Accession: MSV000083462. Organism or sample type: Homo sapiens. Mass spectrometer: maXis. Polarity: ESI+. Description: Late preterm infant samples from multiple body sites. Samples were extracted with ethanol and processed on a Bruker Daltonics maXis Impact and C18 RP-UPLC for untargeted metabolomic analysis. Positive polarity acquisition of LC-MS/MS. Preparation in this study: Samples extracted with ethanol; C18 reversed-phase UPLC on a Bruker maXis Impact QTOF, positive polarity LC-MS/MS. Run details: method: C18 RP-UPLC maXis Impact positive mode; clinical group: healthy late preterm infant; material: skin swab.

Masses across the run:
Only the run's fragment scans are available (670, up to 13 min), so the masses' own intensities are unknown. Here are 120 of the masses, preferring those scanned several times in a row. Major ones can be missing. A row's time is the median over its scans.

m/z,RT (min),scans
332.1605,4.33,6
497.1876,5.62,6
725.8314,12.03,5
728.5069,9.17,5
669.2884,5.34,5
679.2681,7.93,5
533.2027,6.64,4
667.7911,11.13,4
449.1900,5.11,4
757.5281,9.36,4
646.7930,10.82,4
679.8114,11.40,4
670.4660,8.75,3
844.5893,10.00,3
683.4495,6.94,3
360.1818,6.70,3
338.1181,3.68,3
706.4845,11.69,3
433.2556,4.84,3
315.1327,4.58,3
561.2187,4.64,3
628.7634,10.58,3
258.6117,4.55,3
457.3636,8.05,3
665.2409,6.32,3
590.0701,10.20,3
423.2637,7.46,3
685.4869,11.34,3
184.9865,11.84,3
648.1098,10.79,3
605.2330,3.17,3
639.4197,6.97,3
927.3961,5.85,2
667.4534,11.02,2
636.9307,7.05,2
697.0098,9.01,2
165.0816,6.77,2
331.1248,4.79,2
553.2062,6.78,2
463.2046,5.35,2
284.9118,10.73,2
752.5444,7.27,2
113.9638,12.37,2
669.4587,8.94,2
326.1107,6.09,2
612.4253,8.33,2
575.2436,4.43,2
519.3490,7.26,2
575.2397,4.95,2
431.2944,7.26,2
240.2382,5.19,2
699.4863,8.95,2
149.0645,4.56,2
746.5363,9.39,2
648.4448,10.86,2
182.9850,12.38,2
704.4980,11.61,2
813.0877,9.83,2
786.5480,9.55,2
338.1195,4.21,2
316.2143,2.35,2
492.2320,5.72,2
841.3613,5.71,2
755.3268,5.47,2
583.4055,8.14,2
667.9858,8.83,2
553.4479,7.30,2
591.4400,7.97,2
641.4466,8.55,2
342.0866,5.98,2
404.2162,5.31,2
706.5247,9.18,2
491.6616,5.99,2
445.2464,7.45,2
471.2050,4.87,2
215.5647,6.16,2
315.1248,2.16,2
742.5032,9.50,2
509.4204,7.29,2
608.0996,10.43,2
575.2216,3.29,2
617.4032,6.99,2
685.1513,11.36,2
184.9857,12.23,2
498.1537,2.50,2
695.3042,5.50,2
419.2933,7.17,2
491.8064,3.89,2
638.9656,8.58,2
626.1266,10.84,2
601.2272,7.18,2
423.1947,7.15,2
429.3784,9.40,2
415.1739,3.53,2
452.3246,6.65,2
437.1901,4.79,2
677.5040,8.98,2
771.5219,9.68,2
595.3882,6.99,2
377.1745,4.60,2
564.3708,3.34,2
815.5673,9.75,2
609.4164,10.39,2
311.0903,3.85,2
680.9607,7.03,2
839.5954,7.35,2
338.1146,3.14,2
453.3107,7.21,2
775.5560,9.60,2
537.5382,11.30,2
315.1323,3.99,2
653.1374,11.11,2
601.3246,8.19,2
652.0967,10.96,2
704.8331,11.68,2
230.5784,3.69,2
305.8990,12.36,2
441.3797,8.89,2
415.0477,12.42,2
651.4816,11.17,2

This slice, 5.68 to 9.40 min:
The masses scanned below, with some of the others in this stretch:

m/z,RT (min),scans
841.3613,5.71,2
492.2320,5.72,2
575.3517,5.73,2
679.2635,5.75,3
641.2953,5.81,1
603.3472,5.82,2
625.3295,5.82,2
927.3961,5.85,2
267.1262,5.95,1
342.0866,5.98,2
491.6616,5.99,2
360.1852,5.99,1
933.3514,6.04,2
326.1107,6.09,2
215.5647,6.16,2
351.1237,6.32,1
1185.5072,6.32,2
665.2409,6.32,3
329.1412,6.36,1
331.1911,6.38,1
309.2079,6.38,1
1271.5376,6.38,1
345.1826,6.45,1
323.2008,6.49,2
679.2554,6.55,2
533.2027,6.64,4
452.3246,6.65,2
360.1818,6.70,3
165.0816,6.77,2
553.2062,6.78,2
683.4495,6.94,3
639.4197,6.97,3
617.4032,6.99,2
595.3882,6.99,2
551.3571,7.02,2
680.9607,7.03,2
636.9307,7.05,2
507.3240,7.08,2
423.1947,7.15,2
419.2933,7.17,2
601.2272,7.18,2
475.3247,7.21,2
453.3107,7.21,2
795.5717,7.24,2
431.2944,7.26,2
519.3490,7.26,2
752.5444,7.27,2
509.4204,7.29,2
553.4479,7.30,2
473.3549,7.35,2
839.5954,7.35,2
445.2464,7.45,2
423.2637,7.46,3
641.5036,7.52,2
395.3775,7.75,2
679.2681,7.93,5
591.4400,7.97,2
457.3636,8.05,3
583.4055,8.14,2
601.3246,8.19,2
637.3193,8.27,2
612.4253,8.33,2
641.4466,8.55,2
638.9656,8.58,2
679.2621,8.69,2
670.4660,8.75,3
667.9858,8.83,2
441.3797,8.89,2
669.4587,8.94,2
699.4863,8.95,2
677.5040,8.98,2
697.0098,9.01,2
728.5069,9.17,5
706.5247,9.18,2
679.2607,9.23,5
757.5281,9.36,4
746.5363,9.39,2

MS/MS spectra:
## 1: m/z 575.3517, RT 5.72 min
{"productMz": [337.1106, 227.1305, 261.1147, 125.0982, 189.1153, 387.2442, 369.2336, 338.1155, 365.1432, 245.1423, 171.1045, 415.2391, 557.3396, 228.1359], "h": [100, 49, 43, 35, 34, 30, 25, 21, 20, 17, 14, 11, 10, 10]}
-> Losses from the precursor: H2O to 557.3396. Fragments with one fitting formula: 125.0982 C8H13O+. Tentative formulas, best first: C35H47N2O5+, score 0.28; C32H51N2O5S+, score 0.09.

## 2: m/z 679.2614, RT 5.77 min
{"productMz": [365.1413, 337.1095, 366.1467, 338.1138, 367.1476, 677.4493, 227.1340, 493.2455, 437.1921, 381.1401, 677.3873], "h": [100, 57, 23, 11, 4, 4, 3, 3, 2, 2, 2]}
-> Tentative formulas, best first: C33H43O15+, score 0.41.

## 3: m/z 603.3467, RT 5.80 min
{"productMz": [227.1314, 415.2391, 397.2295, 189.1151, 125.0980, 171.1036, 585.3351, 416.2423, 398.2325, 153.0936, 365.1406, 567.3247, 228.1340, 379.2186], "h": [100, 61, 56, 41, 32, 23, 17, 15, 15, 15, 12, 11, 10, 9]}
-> Tentative composition C30H51O12+. Some main peaks are unassigned, so the spectrum may be mixed.

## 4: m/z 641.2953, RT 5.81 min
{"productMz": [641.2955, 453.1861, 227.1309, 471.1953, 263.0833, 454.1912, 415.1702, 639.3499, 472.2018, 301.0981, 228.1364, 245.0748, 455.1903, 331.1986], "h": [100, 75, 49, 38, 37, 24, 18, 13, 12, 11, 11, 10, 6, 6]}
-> Tentative composition C30H50KO12+. Another ion of the same compound would help confirm this.
Assigned peaks:
- 227.1309 = C12H19O4+
- 245.0748 = C16H14K+
- 301.0981 = C19H18KO+
- 415.1702 = C18H32KO8+
- 453.1861 = C21H34KO8+ (C9H16O4 lost)
- 471.1953 = C21H36KO9+ (C9H14O3 lost)
- 641.2955 = C30H50KO12+ precursor

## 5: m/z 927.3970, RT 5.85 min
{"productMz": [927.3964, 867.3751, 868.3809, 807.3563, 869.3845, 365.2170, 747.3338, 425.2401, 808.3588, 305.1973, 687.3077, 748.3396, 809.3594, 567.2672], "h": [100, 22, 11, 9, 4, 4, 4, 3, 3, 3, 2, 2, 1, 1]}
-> Losses from the precursor: C2H4O2 to 867.3751, C6H12O6 to 747.3338.

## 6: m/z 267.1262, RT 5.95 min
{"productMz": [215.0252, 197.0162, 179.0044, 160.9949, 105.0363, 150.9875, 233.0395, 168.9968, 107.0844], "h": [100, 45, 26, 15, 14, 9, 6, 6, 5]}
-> Tentative composition C14H19O5+. This scan alone may not settle the call. Some main peaks are unassigned, so the spectrum may be mixed.

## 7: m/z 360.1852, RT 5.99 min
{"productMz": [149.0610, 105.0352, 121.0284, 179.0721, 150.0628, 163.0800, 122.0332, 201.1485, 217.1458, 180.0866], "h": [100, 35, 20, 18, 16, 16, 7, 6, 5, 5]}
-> Tentative composition C20H26NO5+.
Assigned peaks:
- 105.0352 = C7H5O+
- 121.0284 = C7H5O2+
- 149.0610 = C9H9O2+
- 179.0721 = C10H11O3+ (C10H15NO2 lost)
- 180.0866 = C6H14NO5+ (C14H12 lost)
- 201.1485 = C11H21O3+ (C9H5NO2 lost)
- 217.1458 = C11H21O4+ (C9H5NO lost)

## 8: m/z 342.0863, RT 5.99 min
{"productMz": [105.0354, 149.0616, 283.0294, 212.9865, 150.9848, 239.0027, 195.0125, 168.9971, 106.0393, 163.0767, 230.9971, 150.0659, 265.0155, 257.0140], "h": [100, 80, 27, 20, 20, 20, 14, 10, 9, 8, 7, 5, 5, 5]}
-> Tentative formulas, best first: C10H21N3O6PS+, score 0.27; C11H21ClN3O5S+, score 0.24.

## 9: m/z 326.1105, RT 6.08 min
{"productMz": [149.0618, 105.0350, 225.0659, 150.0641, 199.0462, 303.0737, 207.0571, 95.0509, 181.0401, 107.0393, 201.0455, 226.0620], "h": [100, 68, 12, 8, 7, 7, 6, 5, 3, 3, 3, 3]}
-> Fragments with one fitting formula: 95.0509 C6H7O+. Tentative formulas, best first: C15H15F3N3O2+, score 0.46.

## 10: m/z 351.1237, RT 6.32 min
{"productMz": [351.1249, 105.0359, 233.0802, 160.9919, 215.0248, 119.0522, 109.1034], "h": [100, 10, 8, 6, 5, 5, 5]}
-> The ion is C21H19O5+. This scan alone may not settle the call.

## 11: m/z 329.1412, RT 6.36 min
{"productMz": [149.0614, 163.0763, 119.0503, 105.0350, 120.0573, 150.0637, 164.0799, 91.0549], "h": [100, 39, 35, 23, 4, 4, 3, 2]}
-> Tentatively 2-(2-benzoyloxyethoxy)ethyl 4-methylbenzoate, Cc1ccc(C(=O)OCCOCCOC(=O)c2ccccc2)cc1 (C19H20O5, [M+H]+).
Ranked candidates for C19H20O5 [M+H]+:
- 0.62 2-(2-benzoyloxyethoxy)ethyl 4-methylbenzoate, Cc1ccc(C(=O)OCCOCCOC(=O)c2ccccc2)cc1
- 0.38 something else
Assigned peaks:
- 105.0350 = C7H5O+
- 119.0503 = C8H7O+
- 149.0614 = C9H9O2+ (C10H12O3 lost)
- 163.0763 = C10H11O2+ (C9H10O3 lost)

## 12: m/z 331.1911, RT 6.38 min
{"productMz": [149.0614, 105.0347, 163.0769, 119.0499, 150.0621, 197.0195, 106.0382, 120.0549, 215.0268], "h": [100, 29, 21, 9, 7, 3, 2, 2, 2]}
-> Tentatively 2-(2-heptoxyethoxy)ethyl benzoate, CCCCCCCOCCOCCOC(=O)c1ccccc1 (C18H28O4, [M+Na]+).
Ranked candidates for C18H28O4 [M+Na]+:
- 0.58 2-(2-heptoxyethoxy)ethyl benzoate, CCCCCCCOCCOCCOC(=O)c1ccccc1
- 0.42 something else
Assigned peaks:
- 105.0347 = C7H5O+
- 119.0499 = C8H7O+
- 149.0614 = C9H9O2+ (C9H19NaO2 lost)
- 163.0769 = C10H11O2+ (C8H17NaO2 lost)

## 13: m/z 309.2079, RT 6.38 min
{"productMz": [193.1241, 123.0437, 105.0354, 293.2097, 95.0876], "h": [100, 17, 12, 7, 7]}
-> Appears at about the same time as scan 12, and together they fit one molecule, C18H28O4, as [M+Na]+ there and [M+H]+ here. That would make the ion C18H29O4+.
Assigned peaks:
- 95.0876 = C7H11+
- 105.0354 = C7H5O+
- 123.0437 = C7H7O2+ (C11H22O2 lost)
- 193.1241 = C12H17O2+ (C6H12O2 lost)

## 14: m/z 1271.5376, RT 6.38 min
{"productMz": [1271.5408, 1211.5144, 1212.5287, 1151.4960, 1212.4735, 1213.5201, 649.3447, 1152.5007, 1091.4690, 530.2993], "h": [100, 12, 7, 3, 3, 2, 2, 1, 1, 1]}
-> Losses from the precursor: C3H9N to 1212.4735, C2H4O2 to 1211.5144, C6H12O6 to 1091.4690.

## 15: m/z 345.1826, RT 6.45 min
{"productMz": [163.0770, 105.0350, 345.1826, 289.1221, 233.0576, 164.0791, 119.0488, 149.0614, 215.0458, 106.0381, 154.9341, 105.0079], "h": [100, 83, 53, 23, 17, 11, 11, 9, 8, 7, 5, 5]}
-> Likely formula C15H31O5P ([M+Na]+, ion C15H31NaO5P+). Class: Organic phosphonic acids and derivatives. This scan alone may not settle the call.
Ranked candidates for C15H31O5P [M+Na]+:
- 0.33 butyl 3-dibutoxyphosphorylpropanoate, CCCCOC(=O)CCP(=O)(OCCCC)OCCCC
- 0.05 butyl 2-dibutoxyphosphorylpropanoate, CCCCOC(=O)C(C)P(=O)(OCCCC)OCCCC
- 0.62 something else
Assigned peaks:
- 105.0350 = C7H5O+
- 149.0614 = C9H9O2+
- 163.0770 = C10H11O2+
- 215.0458 = C7H13NaO4P+ (C8H18O lost)
- 233.0576 = C7H15NaO5P+ (C8H16 lost)
- 345.1826 = C15H31NaO5P+ precursor

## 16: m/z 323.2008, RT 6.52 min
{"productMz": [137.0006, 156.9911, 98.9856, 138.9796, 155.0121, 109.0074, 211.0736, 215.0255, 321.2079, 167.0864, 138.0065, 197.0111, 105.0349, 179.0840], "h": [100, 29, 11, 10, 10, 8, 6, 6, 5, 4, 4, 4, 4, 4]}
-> Elutes with scan 15, and together they fit one molecule, C15H31O5P, as [M+Na]+ there and [M+H]+ here. That would make the ion C15H32O5P+.
Ranked candidates for C15H31O5P [M+H]+:
- 0.35 butyl 3-dibutoxyphosphorylpropanoate, CCCCOC(=O)CCP(=O)(OCCCC)OCCCC
- 0.07 butyl 2-dibutoxyphosphorylpropanoate, CCCCOC(=O)C(C)P(=O)(OCCCC)OCCCC
- 0.58 something else
Assigned peaks:
- 98.9856 = H4O4P+
- 137.0006 = C3H6O4P+ (C12H26O lost)
- 138.9796 = C2H4O5P+ (C13H28 lost)
- 211.0736 = C7H16O5P+ (C8H16 lost)

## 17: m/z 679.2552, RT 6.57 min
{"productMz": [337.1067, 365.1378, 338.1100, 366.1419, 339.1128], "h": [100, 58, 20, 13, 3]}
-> Likely formula C19H20O5 ([2M+Na]+, ion C38H40NaO10+). Another ion of the same compound would help confirm this.

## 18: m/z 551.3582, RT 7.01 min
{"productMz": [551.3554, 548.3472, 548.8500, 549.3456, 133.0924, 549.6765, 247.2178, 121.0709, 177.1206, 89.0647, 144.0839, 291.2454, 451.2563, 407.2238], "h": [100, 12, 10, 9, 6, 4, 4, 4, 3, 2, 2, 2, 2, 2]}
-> Tentative composition C29H52NaO8+. Another ion of the same compound would help confirm this.

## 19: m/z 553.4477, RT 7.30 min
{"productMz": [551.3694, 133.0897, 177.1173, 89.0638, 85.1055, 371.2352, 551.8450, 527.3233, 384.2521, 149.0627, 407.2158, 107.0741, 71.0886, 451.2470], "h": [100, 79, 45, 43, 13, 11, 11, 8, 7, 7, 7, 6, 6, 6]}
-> Tentative composition C28H61N2O8+. Another ion of the same compound would help confirm this.

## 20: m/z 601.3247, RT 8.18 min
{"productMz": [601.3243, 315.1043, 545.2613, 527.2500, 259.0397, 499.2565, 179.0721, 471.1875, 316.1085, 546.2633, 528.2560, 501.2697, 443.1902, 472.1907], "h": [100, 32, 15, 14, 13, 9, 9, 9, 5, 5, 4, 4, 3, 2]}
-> Losses from the precursor: C4H8 to 545.2613. Tentative formulas, best first: C30H49O12+, score 0.22.

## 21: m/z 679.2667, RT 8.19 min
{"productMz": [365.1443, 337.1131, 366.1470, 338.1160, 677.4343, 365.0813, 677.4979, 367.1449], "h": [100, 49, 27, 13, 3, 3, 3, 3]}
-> Tentative formulas, best first: C33H43O15+, score 0.08.

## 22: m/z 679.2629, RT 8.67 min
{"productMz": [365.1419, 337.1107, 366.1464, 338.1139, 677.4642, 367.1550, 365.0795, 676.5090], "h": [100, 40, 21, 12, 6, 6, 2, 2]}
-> Tentative formulas, best first: C33H43O15+, score 0.22.

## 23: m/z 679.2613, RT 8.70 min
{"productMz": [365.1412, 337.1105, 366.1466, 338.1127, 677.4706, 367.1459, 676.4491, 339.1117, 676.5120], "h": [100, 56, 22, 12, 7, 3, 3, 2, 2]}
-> Tentative formulas, best first: C33H43O15+, score 0.33.

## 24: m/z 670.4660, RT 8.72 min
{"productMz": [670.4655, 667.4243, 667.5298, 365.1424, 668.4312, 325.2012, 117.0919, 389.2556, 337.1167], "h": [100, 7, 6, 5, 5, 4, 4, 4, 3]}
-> Tentative composition C38H65NNaO7+. Another ion of the same compound would help confirm this.

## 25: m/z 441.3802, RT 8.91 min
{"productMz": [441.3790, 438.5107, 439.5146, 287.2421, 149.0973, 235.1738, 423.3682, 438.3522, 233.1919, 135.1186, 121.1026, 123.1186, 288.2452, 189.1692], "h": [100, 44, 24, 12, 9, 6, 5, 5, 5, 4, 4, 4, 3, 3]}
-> Losses from the precursor: H2O to 423.3682. Fragments with one fitting formula: 135.1186 C10H15+, 123.1186 C9H15+, 121.1026 C9H13+.

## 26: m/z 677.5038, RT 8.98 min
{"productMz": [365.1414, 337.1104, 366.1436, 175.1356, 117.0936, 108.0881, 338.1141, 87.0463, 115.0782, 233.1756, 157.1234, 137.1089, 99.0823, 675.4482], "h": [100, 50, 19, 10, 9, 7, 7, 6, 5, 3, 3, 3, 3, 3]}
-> Tentative composition C37H70N2NaO7+. This scan alone may not settle the call.

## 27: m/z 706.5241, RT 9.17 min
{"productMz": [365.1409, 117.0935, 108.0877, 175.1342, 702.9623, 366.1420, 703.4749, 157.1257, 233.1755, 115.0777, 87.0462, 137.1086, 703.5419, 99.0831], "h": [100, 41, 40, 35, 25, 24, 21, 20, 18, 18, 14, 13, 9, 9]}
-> Tentative composition C41H73NO6P+. Another ion of the same compound would help confirm this.

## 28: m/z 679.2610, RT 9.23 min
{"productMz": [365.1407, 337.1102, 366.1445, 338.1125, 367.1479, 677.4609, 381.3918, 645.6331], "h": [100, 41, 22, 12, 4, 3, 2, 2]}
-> Tentative formulas, best first: C33H43O15+, score 0.44.

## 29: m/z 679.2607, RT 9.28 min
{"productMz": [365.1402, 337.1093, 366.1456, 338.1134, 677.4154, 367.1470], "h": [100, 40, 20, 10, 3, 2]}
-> Tentative formulas, best first: C33H43O15+, score 0.42.

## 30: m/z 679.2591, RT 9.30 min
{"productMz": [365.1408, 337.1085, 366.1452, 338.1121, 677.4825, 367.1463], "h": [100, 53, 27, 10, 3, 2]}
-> Tentative formulas, best first: C33H43O15+, score 0.43.

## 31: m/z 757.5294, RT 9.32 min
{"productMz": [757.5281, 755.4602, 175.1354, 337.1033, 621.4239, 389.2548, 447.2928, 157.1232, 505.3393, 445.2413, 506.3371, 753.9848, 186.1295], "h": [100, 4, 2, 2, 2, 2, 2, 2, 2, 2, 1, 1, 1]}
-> Tentative composition C42H75N2NaO6P+. Another ion of the same compound would help confirm this.
Assigned peaks:
- 157.1232 = C9H17O2+
- 186.1295 = C13H16N+
- 445.2413 = C19H39N2NaO6P+
- 757.5281 = C42H75N2NaO6P+ precursor

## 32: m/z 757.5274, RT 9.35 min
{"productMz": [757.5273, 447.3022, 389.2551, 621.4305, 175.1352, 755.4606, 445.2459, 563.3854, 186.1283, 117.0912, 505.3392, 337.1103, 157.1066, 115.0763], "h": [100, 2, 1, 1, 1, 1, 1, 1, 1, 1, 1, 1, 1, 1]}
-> Tentative composition C42H75N2NaO6P+. Another ion of the same compound would help confirm this.
Assigned peaks:
- 115.0763 = C6H11O2+
- 117.0912 = C6H13O2+
- 186.1283 = C13H16N+
- 757.5273 = C42H75N2NaO6P+ precursor

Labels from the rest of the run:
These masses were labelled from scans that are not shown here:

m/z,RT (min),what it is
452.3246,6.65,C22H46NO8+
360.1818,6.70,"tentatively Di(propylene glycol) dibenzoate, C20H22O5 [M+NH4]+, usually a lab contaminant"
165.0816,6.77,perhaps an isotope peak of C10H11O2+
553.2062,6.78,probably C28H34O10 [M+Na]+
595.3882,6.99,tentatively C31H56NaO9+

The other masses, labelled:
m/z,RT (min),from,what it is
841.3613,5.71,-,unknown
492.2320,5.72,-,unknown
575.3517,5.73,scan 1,unknown
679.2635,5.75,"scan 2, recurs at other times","unknown (perhaps background, or a peak's tail)"
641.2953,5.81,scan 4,tentatively C30H50KO12+
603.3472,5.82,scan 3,tentatively C30H51O12+ (the spectrum may be mixed)
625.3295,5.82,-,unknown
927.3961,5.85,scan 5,unknown
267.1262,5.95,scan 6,tentatively C14H19O5+ (the spectrum may be mixed)
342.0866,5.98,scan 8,unknown
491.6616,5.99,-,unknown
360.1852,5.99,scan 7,tentatively C20H26NO5+
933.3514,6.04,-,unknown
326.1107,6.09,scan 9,unknown
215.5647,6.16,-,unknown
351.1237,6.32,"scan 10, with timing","probably C21H19O5+, though it may just be [M+Na]+ of the molecule that gives 329.1412 (tentatively 2-(2-benzoyloxyethoxy)ethyl 4-methylbenzoate), usually a lab contaminant"
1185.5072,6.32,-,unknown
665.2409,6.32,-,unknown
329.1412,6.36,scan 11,"tentatively 2-(2-benzoyloxyethoxy)ethyl 4-methylbenzoate, C19H20O5 [M+H]+, usually a lab contaminant"
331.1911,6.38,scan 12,"tentatively 2-(2-heptoxyethoxy)ethyl benzoate, C18H28O4 [M+Na]+, usually a lab contaminant"
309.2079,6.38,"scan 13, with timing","probably [M+H]+ of the molecule that gives 331.1911 (tentatively 2-(2-heptoxyethoxy)ethyl benzoate), usually a lab contaminant"
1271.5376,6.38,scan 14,unknown
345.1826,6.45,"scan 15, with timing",probably [M+Na]+ of the molecule that gives 323.2008 (C15H31O5P)
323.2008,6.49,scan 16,probably C15H31O5P [M+H]+
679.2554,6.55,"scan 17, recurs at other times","probably C19H20O5 [2M+Na]+ (perhaps background, or a peak's tail)"
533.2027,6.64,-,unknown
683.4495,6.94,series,"likely an ethoxylated polymer, one of a series 44.026 Da apart in neutral mass"
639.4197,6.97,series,"likely an ethoxylated polymer, one of a series 44.026 Da apart in neutral mass"
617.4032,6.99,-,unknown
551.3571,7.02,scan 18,tentatively C29H52NaO8+
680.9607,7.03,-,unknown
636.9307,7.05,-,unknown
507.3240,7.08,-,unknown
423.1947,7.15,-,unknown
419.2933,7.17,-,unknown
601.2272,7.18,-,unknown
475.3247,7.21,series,"likely an ethoxylated polymer, one of a series 44.026 Da apart in neutral mass"
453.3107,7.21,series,"likely an ethoxylated polymer, one of a series 44.026 Da apart in neutral mass"
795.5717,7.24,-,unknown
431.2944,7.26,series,"likely an ethoxylated polymer, one of a series 44.026 Da apart in neutral mass"
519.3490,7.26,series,"likely an ethoxylated polymer, one of a series 44.026 Da apart in neutral mass"
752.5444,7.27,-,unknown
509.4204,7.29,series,"likely an ethoxylated polymer, one of a series 44.026 Da apart in neutral mass"
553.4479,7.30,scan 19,tentatively C28H61N2O8+
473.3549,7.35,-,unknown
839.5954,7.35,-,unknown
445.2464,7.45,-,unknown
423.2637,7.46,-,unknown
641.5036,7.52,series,"likely an ethoxylated polymer, one of a series 44.026 Da apart in neutral mass"
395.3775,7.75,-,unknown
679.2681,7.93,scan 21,unknown
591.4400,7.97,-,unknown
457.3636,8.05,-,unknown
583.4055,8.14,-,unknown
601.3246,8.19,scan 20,unknown
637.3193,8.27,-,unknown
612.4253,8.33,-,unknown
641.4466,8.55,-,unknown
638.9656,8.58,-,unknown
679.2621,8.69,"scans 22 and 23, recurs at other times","unknown (perhaps background, or a peak's tail)"
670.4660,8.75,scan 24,tentatively C38H65NNaO7+
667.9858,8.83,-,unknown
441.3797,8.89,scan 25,unknown
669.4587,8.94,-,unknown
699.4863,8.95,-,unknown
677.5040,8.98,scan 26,tentatively C37H70N2NaO7+
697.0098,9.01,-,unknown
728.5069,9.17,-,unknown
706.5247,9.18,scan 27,tentatively C41H73NO6P+
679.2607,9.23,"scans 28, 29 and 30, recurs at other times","unknown (perhaps background, or a peak's tail)"
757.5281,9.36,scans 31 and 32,tentatively C42H75N2NaO6P+
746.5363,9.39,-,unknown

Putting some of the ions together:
- At 6.38 min, 2 masses probably come from one molecule, tentatively 2-(2-heptoxyethoxy)ethyl benzoate (C18H28O4), usually a lab contaminant: 331.1911 [M+Na]+ and 309.2079 [M+H]+.
- At 6.49 min, 2 masses probably come from one molecule, C15H31O5P: 323.2008 [M+H]+ and 345.1826 [M+Na]+.